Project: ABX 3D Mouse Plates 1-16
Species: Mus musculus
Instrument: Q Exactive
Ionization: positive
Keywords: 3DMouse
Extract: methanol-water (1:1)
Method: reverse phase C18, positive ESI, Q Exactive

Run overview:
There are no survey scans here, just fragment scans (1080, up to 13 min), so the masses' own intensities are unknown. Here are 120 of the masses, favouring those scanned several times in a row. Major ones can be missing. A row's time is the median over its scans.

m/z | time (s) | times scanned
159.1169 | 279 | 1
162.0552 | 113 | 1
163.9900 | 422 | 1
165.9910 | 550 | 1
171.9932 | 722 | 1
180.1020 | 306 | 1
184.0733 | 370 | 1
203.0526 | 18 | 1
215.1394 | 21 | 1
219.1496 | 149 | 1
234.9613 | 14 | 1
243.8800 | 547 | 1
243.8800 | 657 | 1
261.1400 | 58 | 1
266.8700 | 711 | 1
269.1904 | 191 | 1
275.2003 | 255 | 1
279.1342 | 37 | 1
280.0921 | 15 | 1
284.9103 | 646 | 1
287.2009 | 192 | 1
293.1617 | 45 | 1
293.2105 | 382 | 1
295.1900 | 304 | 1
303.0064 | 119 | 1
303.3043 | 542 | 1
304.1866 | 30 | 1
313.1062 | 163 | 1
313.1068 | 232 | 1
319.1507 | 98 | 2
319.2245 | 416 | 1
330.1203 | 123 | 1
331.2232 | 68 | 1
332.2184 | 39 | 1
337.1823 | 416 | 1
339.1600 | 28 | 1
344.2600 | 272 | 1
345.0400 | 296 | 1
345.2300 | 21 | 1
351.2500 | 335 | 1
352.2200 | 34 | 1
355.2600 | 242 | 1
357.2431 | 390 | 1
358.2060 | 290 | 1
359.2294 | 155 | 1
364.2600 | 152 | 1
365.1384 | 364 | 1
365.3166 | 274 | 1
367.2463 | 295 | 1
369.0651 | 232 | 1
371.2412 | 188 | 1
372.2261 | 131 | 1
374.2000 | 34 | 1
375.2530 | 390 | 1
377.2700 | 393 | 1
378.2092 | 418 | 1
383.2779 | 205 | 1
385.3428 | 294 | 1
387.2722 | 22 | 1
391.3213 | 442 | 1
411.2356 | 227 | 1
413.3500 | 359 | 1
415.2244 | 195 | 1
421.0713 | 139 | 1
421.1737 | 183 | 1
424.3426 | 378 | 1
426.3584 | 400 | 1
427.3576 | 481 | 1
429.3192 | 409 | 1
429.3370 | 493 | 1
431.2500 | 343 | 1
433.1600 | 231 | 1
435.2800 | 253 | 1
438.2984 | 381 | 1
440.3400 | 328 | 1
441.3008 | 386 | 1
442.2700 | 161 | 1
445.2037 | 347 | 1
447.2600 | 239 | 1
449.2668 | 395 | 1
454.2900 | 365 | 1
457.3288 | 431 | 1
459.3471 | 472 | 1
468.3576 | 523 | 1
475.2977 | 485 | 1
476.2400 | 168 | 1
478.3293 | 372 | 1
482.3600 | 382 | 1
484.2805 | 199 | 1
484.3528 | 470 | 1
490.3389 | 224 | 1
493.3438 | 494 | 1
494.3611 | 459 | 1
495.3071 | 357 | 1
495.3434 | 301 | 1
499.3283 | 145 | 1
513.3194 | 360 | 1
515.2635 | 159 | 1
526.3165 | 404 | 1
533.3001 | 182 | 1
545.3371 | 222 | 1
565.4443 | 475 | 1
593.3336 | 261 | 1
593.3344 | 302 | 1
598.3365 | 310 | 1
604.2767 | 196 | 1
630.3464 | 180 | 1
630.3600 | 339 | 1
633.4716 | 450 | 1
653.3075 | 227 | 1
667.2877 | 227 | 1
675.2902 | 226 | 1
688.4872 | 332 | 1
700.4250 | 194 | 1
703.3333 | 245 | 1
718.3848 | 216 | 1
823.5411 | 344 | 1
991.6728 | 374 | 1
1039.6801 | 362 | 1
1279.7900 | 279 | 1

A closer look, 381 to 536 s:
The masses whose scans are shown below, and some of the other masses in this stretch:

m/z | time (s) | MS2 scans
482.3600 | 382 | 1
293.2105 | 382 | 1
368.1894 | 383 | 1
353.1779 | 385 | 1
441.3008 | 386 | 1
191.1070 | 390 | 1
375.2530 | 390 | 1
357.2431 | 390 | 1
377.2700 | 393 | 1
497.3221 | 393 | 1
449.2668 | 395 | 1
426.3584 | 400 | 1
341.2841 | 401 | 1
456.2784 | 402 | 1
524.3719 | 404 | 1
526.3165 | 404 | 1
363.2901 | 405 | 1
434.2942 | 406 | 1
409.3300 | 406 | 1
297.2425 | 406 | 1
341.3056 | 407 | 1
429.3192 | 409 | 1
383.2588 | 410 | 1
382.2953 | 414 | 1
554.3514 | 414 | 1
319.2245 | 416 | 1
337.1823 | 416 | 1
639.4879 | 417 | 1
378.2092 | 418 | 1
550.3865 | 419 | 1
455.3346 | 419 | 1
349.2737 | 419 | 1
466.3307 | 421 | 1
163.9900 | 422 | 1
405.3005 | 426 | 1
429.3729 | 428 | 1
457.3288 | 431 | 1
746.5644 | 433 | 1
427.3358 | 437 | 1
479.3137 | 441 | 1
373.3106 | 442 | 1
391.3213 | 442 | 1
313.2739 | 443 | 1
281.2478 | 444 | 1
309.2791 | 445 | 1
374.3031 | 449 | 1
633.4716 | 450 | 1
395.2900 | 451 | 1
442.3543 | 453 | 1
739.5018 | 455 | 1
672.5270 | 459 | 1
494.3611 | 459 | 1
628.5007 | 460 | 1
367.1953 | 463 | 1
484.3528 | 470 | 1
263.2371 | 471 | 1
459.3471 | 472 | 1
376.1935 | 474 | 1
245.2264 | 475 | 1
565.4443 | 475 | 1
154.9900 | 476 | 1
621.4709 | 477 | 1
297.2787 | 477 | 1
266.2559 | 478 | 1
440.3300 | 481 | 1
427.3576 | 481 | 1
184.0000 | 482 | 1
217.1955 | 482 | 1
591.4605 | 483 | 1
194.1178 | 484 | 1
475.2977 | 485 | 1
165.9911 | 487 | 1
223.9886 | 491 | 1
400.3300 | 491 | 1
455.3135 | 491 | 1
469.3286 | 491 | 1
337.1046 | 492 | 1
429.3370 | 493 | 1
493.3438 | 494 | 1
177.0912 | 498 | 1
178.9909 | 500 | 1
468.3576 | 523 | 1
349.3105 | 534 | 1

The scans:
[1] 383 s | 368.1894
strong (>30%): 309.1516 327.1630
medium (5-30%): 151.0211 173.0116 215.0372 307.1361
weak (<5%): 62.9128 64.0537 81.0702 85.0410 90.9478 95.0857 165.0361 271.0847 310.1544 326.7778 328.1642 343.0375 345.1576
Ranked ion formulas (unconfirmed): C19H30NO4S+, score 0.75. If right, neutral C19H29NO4S, [M+H]+. Under C19H30NO4S+: peaks explained: 327.1630 C17H27O4S+, 309.1516 C17H25O3S+, 307.1361 C17H23O3S+, 215.0372 C9H11O4S+, 151.0211 C8H7OS+. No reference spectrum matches.

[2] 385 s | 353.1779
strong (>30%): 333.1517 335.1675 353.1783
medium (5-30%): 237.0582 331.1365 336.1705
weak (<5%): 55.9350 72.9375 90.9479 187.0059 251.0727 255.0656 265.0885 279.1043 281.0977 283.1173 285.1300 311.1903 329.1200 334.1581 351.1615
Neutral losses: H2O to 335.1675. Ranked ion formulas (unconfirmed): C20H22FN4O+, score 1.00. If right, neutral C20H21FN4O, [M+H]+. Under C20H22FN4O+: peaks explained: 335.1675 C20H20FN4+, 237.0582 C13H6FN4+. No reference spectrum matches.

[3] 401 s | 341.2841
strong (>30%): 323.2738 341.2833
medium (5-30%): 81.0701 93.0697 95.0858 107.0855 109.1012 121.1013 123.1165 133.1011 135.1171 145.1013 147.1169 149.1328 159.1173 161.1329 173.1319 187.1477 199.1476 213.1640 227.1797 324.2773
Ion formula C24H37O+; adduct and structure open. Confidence 1.00. Likely class: Steroids and steroid derivatives.
Assigned peaks: 81.0701: C6H9+ | 93.0697: C7H9+ | 95.0858: C7H11+ | 107.0855: C8H11+ | 109.1012: C8H13+ | 121.1013: C9H13+ | 123.1165: C9H15+ | 133.1011: C10H13+ | 135.1171: C10H15+ | 145.1013: C11H13+ (C13H24O lost) | 147.1169: C11H15+ (C13H22O lost) | 149.1328: C11H17+ (C13H20O lost) | 159.1173: C12H15+ (C12H22O lost) | 161.1329: C12H17+ (C12H20O lost) | 187.1477: C14H19+ (C10H18O lost) | 199.1476: C15H19+ (C9H18O lost) | 213.1640: C16H21+ (C8H16O lost) | 227.1797: C17H23+ (C7H14O lost) | 323.2738: C24H35+ (H2O lost) | 341.2833: C24H37O+ (precursor)
Chance of each structure: CC(CCC=O)C1CCC2C3CCC4CC(O)CCC4(C)C3=CCC12C as [M+H-H2O]+ 0.04 | CC(=O)CCCC1CCC2C3CC=C4CC(O)CCC4(C)C3CCC12C as [M+H-H2O]+ 0.03 | Lithocholic acid, CC(CCC(=O)O)C1CCC2C3CCC4CC(O)CCC4(C)C3CCC12C as [M+H-2H2O]+ 0.03 | not listed 0.90

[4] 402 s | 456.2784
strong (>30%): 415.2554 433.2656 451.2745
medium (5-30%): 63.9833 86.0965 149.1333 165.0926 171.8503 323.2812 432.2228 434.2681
Fragments with one fitting formula: 149.1333 C11H17+, 86.0965 C5H12N+. Formula: undetermined. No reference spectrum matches.

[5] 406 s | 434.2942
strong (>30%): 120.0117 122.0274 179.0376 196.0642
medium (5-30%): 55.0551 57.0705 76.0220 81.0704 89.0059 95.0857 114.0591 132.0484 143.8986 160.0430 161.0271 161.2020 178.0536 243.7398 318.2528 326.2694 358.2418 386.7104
Ion C22H44NO5S+, likely [M+H]+ of C22H43NO5S; structure open. Confidence 0.96. Likely class: Carboxylic acids and derivatives.
Assigned peaks: 55.0551: C4H7+ | 57.0705: C4H9+ | 76.0220: C2H6NS+ | 81.0704: C6H9+ | 89.0059: C3H5OS+ | 95.0857: C7H11+ | 120.0117: C3H6NO2S+ | 122.0274: C3H8NO2S+ | 132.0484: C5H10NOS+ | 160.0430: C6H10NO2S+ | 161.0271: C6H9O3S+ | 178.0536: C6H12NO3S+ | 179.0376: C6H11O4S+ | 196.0642: C6H14NO4S+ | 326.2694: C19H36NO3+ (C3H8O2S lost) | 358.2418: C19H36NO3S+ (C3H8O2 lost)
Chance of each structure for C22H43NO5S [M+H]+: CCCCCCCCCCCCCCCC(=O)NC(CSCC(O)CO)C(=O)O 0.50 | CCCCCCCCCCCCCCCC(=O)NC(CSC(CO)CO)C(=O)O 0.09 | not listed 0.41

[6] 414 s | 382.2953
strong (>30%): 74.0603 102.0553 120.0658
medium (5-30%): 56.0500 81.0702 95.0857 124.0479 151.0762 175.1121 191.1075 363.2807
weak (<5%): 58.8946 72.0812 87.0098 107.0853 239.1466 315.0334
Ion formula C22H40NO4+; adduct and structure open. Confidence 1.00.
Assigned peaks: 56.0500: C3H6N+ | 72.0812: C4H10N+ | 74.0603: C3H8NO+ | 81.0702: C6H9+ | 95.0857: C7H11+ | 102.0553: C4H8NO2+ | 107.0853: C8H11+ | 120.0658: C4H10NO3+ | 151.0762: C9H11O2+ | 175.1121: C12H15O+ | 191.1075: C12H15O2+

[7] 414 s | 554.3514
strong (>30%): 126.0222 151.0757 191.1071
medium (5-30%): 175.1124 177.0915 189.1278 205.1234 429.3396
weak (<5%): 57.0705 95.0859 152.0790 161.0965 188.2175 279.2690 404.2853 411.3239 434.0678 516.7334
Ion C30H52NO6S+, likely [M+H]+ of C30H51NO6S; structure open. Confidence 0.94. Likely class: Prenol lipids.
Assigned peaks: 126.0222: C2H8NO3S+ | 151.0757: C9H11O2+ | 161.0965: C11H13O+ | 175.1124: C12H15O+ | 177.0915: C11H13O2+ | 189.1278: C13H17O+ | 191.1071: C12H15O2+ | 205.1234: C13H17O2+ | 279.2690: C19H35O+ | 404.2853: C21H42NO4S+ (C9H10O2 lost) | 429.3396: C25H49O3S+ (C5H3NO3 lost)
Chance of each structure for C30H51NO6S [M+H]+: Cc1c(O)cc2c(c1C)OC(C)(CCCC(C)CCCC(C)CCCC(C)C(=O)NCCS(=O)(=O)O)CC2 (in silico) 0.20 | not listed 0.80

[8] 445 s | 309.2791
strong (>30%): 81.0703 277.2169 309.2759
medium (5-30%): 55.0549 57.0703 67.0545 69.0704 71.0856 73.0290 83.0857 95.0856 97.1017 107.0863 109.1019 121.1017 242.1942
Fragments with one fitting formula: 121.1017 C9H13+, 109.1019 C8H13+, 107.0863 C8H11+, 97.1017 C7H13+, 95.0856 C7H11+, 83.0857 C6H11+, 81.0703 C6H9+, 73.0290 C3H5O2+, 71.0856 C5H11+, 69.0704 C5H9+, 67.0545 C5H7+, 57.0703 C4H9+, 55.0549 C4H7+. Formula: undetermined. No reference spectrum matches.

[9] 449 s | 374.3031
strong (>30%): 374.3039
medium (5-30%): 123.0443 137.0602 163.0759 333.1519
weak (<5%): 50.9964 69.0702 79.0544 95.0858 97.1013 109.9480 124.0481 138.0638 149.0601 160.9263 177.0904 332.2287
Ion formula C22H41NNaO2+; adduct and structure open. This ion alone may not settle the call. Confidence 0.98.
Assigned peaks: 69.0702: C5H9+ | 79.0544: C6H7+ | 95.0858: C7H11+ | 97.1013: C7H13+ | 123.0443: C7H7O2+ | 137.0602: C8H9O2+ | 374.3039: C22H41NNaO2+ (precursor)

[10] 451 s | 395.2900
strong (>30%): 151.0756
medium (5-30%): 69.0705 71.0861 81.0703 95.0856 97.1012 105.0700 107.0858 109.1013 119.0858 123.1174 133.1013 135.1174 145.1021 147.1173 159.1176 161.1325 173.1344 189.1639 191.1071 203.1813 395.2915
Tentative composition C22H39N2O4+. Confidence 0.57.
Assigned peaks: 69.0705: C5H9+ | 71.0861: C5H11+ | 81.0703: C6H9+ | 95.0856: C7H11+ | 97.1012: C7H13+ | 105.0700: C8H9+ | 107.0858: C8H11+ | 109.1013: C8H13+ | 119.0858: C9H11+ | 123.1174: C9H15+ | 133.1013: C10H13+ | 135.1174: C10H15+ | 145.1021: C11H13+ | 147.1173: C11H15+ | 151.0756: C9H11O2+ | 159.1176: C12H15+ | 161.1325: C12H17+ | 189.1639: C14H21+ | 191.1071: C12H15O2+ | 395.2915: C22H39N2O4+ (precursor)

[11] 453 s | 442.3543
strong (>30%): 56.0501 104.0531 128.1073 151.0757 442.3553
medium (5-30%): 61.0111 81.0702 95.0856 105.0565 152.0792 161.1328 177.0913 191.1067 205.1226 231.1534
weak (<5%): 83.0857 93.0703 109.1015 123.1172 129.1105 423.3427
Fragments with one fitting formula: 161.1328 C12H17+, 128.1073 C7H14NO+, 95.0856 C7H11+, 81.0702 C6H9+, 56.0501 C3H6N+. Formula: undetermined. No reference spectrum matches.

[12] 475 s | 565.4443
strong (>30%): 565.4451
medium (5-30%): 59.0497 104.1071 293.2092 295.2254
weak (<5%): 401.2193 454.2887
Tentative composition C32H62NaO6+. A better scan would help confirm this. Confidence 0.78.
Assigned peaks: 59.0497: C3H7O+ | 293.2092: C16H30NaO3+ | 295.2254: C16H32NaO3+ | 565.4451: C32H62NaO6+ (precursor)
Chance of each structure for C32H62O6 [M+Na]+: ditetradecyl (2R,3R)-2,3-dihydroxybutanedioate, CCCCCCCCCCCCCCOC(=O)C(O)C(O)C(=O)OCCCCCCCCCCCCCC 0.27 | not listed 0.73

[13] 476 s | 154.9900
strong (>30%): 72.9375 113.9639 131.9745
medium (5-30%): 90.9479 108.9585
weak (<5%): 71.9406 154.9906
Reads as inorganic or metal-containing ion. Confidence 0.80.

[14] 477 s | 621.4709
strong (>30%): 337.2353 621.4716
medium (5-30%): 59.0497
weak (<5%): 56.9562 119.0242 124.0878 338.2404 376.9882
Tentative composition C35H66NaO7+.
Assigned peaks: 59.0497: C3H7O+ | 337.2353: C18H34NaO4+ | 621.4716: C35H66NaO7+ (precursor)

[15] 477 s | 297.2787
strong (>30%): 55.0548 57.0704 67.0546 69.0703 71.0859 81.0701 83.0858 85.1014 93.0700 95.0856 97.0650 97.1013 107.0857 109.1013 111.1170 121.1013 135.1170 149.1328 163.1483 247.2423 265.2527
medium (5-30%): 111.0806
Tentatively the lipid FA 18:1 methyl ester (C19H36O2, [M+H]+). Confidence 0.65.
Assigned peaks: 55.0548: C4H7+ | 57.0704: C4H9+ | 67.0546: C5H7+ | 69.0703: C5H9+ | 71.0859: C5H11+ | 81.0701: C6H9+ | 83.0858: C6H11+ | 85.1014: C6H13+ | 93.0700: C7H9+ | 95.0856: C7H11+ | 97.0650: C6H9O+ | 97.1013: C7H13+ | 107.0857: C8H11+ | 109.1013: C8H13+ (C11H24O2 lost) | 111.0806: C7H11O+ (C12H26O lost) | 111.1170: C8H15+ (C11H22O2 lost) | 121.1013: C9H13+ | 135.1170: C10H15+ | 149.1328: C11H17+ | 163.1483: C12H19+ | 247.2423: C18H31+ | 265.2527: C18H33O+ (CH4O lost)

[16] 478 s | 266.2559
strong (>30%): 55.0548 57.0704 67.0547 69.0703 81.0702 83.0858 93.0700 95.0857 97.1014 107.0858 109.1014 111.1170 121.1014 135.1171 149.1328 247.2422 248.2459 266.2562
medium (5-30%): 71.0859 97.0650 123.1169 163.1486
Tentatively the lipid FA 18:1 (C18H34O2, [M+H-H2O]+). What was isolated is the M+1 isotope of that ion. Confidence 0.55.

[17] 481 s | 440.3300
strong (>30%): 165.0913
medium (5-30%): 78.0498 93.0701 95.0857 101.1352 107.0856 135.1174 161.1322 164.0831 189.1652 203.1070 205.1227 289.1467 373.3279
Fragments with one fitting formula: 161.1322 C12H17+, 135.1174 C10H15+, 107.0856 C8H11+, 95.0857 C7H11+, 93.0701 C7H9+. Formula: undetermined. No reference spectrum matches.

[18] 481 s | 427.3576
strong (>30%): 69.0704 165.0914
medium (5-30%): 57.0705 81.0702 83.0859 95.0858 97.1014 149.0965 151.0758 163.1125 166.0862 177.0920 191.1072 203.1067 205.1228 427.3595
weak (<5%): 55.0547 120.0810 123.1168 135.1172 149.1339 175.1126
Ion C29H47O2+, likely [M+H]+ of C29H46O2; structure open. Confidence 0.84. Likely class: Prenol lipids.
Assigned peaks: 57.0705: C4H9+ | 69.0704: C5H9+ | 81.0702: C6H9+ | 83.0859: C6H11+ | 95.0858: C7H11+ | 97.1014: C7H13+ | 149.0965: C10H13O+ | 151.0758: C9H11O2+ | 163.1125: C11H15O+ | 165.0914: C10H13O2+ | 177.0920: C11H13O2+ | 191.1072: C12H15O2+ | 203.1067: C13H15O2+ | 205.1228: C13H17O2+ | 427.3595: C29H47O2+ (precursor)
Chance of each structure for C29H46O2 [M+H]+: CC(C)=CCCC(C)=CCCC(C)CCCC1(C)CCc2c(C)c(O)c(C)c(C)c2O1 0.49 | not listed 0.51

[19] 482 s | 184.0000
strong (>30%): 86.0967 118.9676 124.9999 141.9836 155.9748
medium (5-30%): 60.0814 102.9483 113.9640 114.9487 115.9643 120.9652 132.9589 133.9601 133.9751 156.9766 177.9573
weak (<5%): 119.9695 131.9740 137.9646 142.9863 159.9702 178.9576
Reads as inorganic or metal-containing ion. Confidence 0.80.

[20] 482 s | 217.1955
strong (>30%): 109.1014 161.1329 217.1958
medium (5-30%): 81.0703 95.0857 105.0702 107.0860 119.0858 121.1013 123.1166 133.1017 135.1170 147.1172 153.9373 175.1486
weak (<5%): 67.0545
Ion formula C16H25+; adduct and structure open. Confidence 1.00.
Assigned peaks: 67.0545: C5H7+ (C11H18 lost) | 81.0703: C6H9+ (C10H16 lost) | 95.0857: C7H11+ (C9H14 lost) | 105.0702: C8H9+ (C8H16 lost) | 107.0860: C8H11+ (C8H14 lost) | 109.1014: C8H13+ (C8H12 lost) | 119.0858: C9H11+ (C7H14 lost) | 121.1013: C9H13+ (C7H12 lost) | 123.1166: C9H15+ (C7H10 lost) | 133.1017: C10H13+ (C6H12 lost) | 135.1170: C10H15+ (C6H10 lost) | 147.1172: C11H15+ (C5H10 lost) | 161.1329: C12H17+ (C4H8 lost) | 175.1486: C13H19+ (C3H6 lost) | 217.1958: C16H25+ (precursor)

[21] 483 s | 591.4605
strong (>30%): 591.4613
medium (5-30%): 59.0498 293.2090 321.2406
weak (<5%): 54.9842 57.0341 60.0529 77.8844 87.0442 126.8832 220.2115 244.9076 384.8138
Tentative composition C34H64NaO6+. A better scan would help confirm this. Confidence 0.72.
Assigned peaks: 57.0341: C3H5O+ | 59.0498: C3H7O+ | 87.0442: C4H7O2+ | 293.2090: C16H30NaO3+ | 321.2406: C18H34NaO3+ | 591.4613: C34H64NaO6+ (precursor)
Chance of each structure for C34H64O6 [M+Na]+: 4,7-di(nonanoyloxy)heptyl nonanoate, CCCCCCCCC(=O)OCCCC(CCCOC(=O)CCCCCCCC)OC(=O)CCCCCCCC 0.10 | not listed 0.90

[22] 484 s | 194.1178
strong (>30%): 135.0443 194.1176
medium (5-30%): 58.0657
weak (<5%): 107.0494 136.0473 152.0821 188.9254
[M]+ of C11H16NO2; best candidate, uncertain: (4-carboxyphenyl)methyl-trimethylazanium, C[N+](C)(C)Cc1ccc(C(=O)O)cc1. Confidence 0.58.
Assigned peaks: 58.0657: C3H8N+ (C8H8O2 lost) | 107.0494: C7H7O+ (C4H9NO lost) | 135.0443: C8H7O2+ (C3H9N lost) | 194.1176: C11H16NO2+ (precursor)
Chance of each structure for C11H16NO2 [M]+: (4-carboxyphenyl)methyl-trimethylazanium, C[N+](C)(C)Cc1ccc(C(=O)O)cc1 0.58 | (3-carboxyphenyl)methyl-trimethylazanium, C[N+](C)(C)Cc1cccc(C(=O)O)c1 0.06 | not listed 0.36

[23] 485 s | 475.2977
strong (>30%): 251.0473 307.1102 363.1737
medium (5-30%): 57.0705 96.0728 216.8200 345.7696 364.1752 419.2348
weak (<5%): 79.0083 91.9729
[M+H]+ of C28H43O4P; best candidate, uncertain: bis(2,4-ditert-butylphenyl) hydrogen phosphate, CC(C)(C)c1ccc(OP(=O)(O)Oc2ccc(C(C)(C)C)cc2C(C)(C)C)c(C(C)(C)C)c1. Confidence 0.57. Likely class: Organic phosphoric acids and derivatives.
Assigned peaks: 57.0705: C4H9+ | 251.0473: C12H12O4P+ | 307.1102: C16H20O4P+ (C12H24 lost) | 363.1737: C20H28O4P+ (C8H16 lost) | 419.2348: C24H36O4P+ (C4H8 lost)
Chance of each structure for C28H43O4P [M+H]+: bis(2,4-ditert-butylphenyl) hydrogen phosphate, CC(C)(C)c1ccc(OP(=O)(O)Oc2ccc(C(C)(C)C)cc2C(C)(C)C)c(C(C)(C)C)c1 0.57 | not listed 0.43

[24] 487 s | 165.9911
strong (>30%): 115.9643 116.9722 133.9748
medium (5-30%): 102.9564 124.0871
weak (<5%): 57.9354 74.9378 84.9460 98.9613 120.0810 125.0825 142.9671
Reads as inorganic or metal-containing ion. Confidence 0.80.

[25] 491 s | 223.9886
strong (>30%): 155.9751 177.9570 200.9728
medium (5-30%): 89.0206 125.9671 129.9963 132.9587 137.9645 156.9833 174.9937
Reads as inorganic or metal-containing ion. Confidence 0.80.

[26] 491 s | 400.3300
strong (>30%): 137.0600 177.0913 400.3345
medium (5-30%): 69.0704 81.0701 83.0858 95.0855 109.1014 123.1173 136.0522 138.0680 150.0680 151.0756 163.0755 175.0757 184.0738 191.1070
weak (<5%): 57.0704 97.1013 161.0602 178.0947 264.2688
Fragments with one fitting formula: 123.1173 C9H15+, 109.1014 C8H13+, 95.0855 C7H11+, 83.0858 C6H11+, 81.0701 C6H9+, 69.0704 C5H9+. Formula: undetermined. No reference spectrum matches.

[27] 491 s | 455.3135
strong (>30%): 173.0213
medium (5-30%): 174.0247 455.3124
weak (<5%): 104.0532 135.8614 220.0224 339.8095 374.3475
Tentative composition C22H48O7P+. This ion alone may not settle the call. Confidence 0.69.
Assigned peaks: 173.0213: C3H10O6P+ | 455.3124: C22H48O7P+ (precursor)

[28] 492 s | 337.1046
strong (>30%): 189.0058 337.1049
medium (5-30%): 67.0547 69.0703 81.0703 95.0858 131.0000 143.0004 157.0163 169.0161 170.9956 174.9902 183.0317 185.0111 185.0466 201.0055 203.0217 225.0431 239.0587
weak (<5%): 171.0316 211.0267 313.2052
Tentative composition C18H18NaO5+. A better scan would help confirm this. Some main peaks are unassigned, so the spectrum may be mixed.

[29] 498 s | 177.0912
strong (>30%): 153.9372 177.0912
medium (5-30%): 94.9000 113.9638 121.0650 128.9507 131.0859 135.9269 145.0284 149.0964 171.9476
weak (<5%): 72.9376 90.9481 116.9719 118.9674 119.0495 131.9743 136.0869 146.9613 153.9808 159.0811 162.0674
Tentative composition C11H13O2+.

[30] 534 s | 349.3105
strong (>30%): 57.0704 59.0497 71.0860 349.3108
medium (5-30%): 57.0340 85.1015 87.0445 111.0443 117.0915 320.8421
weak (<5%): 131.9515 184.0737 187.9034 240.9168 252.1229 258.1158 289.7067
Ion formula C23H41O2+; adduct and structure open. Confidence 0.94.
Assigned peaks: 57.0340: C3H5O+ | 57.0704: C4H9+ | 59.0497: C3H7O+ | 71.0860: C5H11+ | 85.1015: C6H13+ | 87.0445: C4H7O2+ | 111.0443: C6H7O2+ | 117.0915: C6H13O2+ | 349.3108: C23H41O2+ (precursor)

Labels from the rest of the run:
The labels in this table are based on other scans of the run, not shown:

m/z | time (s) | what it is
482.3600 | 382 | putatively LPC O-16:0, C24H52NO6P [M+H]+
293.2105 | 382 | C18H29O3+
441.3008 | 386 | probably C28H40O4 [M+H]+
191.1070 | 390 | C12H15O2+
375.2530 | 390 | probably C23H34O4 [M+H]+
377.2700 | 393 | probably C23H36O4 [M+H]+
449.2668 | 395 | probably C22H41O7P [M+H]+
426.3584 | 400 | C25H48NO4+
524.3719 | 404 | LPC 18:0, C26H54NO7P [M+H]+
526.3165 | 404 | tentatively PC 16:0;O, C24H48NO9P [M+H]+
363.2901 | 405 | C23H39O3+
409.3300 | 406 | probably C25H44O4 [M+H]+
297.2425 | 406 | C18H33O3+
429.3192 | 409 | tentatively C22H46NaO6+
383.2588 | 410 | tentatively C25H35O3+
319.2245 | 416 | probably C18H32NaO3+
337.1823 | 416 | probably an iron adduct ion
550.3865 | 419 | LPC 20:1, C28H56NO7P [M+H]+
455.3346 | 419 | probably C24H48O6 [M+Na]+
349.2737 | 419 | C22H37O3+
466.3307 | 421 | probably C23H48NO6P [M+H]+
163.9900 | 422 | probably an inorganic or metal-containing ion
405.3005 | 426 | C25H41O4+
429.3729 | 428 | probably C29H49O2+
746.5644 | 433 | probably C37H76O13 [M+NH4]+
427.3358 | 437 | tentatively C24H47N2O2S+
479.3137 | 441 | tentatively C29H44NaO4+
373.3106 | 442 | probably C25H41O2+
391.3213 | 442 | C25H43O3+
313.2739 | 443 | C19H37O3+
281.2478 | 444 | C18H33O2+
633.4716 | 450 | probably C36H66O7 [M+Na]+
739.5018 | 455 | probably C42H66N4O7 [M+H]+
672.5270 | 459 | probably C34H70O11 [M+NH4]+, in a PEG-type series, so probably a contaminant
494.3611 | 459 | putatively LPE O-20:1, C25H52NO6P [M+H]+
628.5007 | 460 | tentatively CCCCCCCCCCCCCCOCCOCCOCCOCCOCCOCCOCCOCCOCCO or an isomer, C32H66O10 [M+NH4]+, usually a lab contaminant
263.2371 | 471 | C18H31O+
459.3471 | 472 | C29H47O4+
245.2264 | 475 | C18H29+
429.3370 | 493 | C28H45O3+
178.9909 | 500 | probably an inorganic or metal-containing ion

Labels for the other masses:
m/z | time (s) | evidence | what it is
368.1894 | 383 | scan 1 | no label
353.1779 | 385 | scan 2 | no label
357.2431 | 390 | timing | probably [M+H-H2O]+ of the molecule that gives 375.2530 (C23H34O4)
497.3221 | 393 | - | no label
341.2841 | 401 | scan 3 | C24H37O+
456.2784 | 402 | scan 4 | no label
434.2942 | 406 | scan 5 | probably C22H43NO5S [M+H]+
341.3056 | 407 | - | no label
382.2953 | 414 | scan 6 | C22H40NO4+
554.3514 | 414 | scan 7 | probably C30H51NO6S [M+H]+
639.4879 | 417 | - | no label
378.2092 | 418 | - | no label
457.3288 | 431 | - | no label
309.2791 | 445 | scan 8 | no label
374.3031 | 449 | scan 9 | probably C22H41NNaO2+
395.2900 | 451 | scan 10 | tentatively C22H39N2O4+
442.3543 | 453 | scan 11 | no label
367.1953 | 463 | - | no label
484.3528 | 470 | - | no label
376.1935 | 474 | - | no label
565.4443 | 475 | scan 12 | tentatively C32H62NaO6+
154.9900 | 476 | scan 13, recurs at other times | probably an inorganic or metal-containing ion (perhaps background, or a peak's tail)
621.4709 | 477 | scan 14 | tentatively C35H66NaO7+
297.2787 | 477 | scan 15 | tentatively FA 18:1 methyl ester, C19H36O2 [M+H]+
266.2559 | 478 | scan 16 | perhaps an isotope peak of C18H33O+
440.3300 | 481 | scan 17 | no label
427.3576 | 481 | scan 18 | probably C29H46O2 [M+H]+
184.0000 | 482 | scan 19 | probably an inorganic or metal-containing ion
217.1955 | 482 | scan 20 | C16H25+
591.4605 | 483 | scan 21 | tentatively C34H64NaO6+
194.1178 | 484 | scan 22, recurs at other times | tentatively (4-carboxyphenyl)methyl-trimethylazanium, C11H16NO2 [M]+, usually a lab contaminant (perhaps background, or a peak's tail)
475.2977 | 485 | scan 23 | tentatively bis(2,4-ditert-butylphenyl) hydrogen phosphate, C28H43O4P [M+H]+, usually a lab contaminant
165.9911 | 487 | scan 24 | probably an inorganic or metal-containing ion
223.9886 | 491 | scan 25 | probably an inorganic or metal-containing ion
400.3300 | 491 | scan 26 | no label
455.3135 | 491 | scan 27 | tentatively C22H48O7P+
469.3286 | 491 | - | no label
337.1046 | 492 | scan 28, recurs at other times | tentatively C18H18NaO5+ (the spectrum may be mixed) (perhaps background, or a peak's tail)
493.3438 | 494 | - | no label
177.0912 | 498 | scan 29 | tentatively C11H13O2+
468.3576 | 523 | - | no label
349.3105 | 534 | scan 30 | C23H41O2+

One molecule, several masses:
- At 390 s, 2 masses probably come from one molecule, C23H34O4: 375.2530 [M+H]+ and 357.2431 [M+H-H2O]+.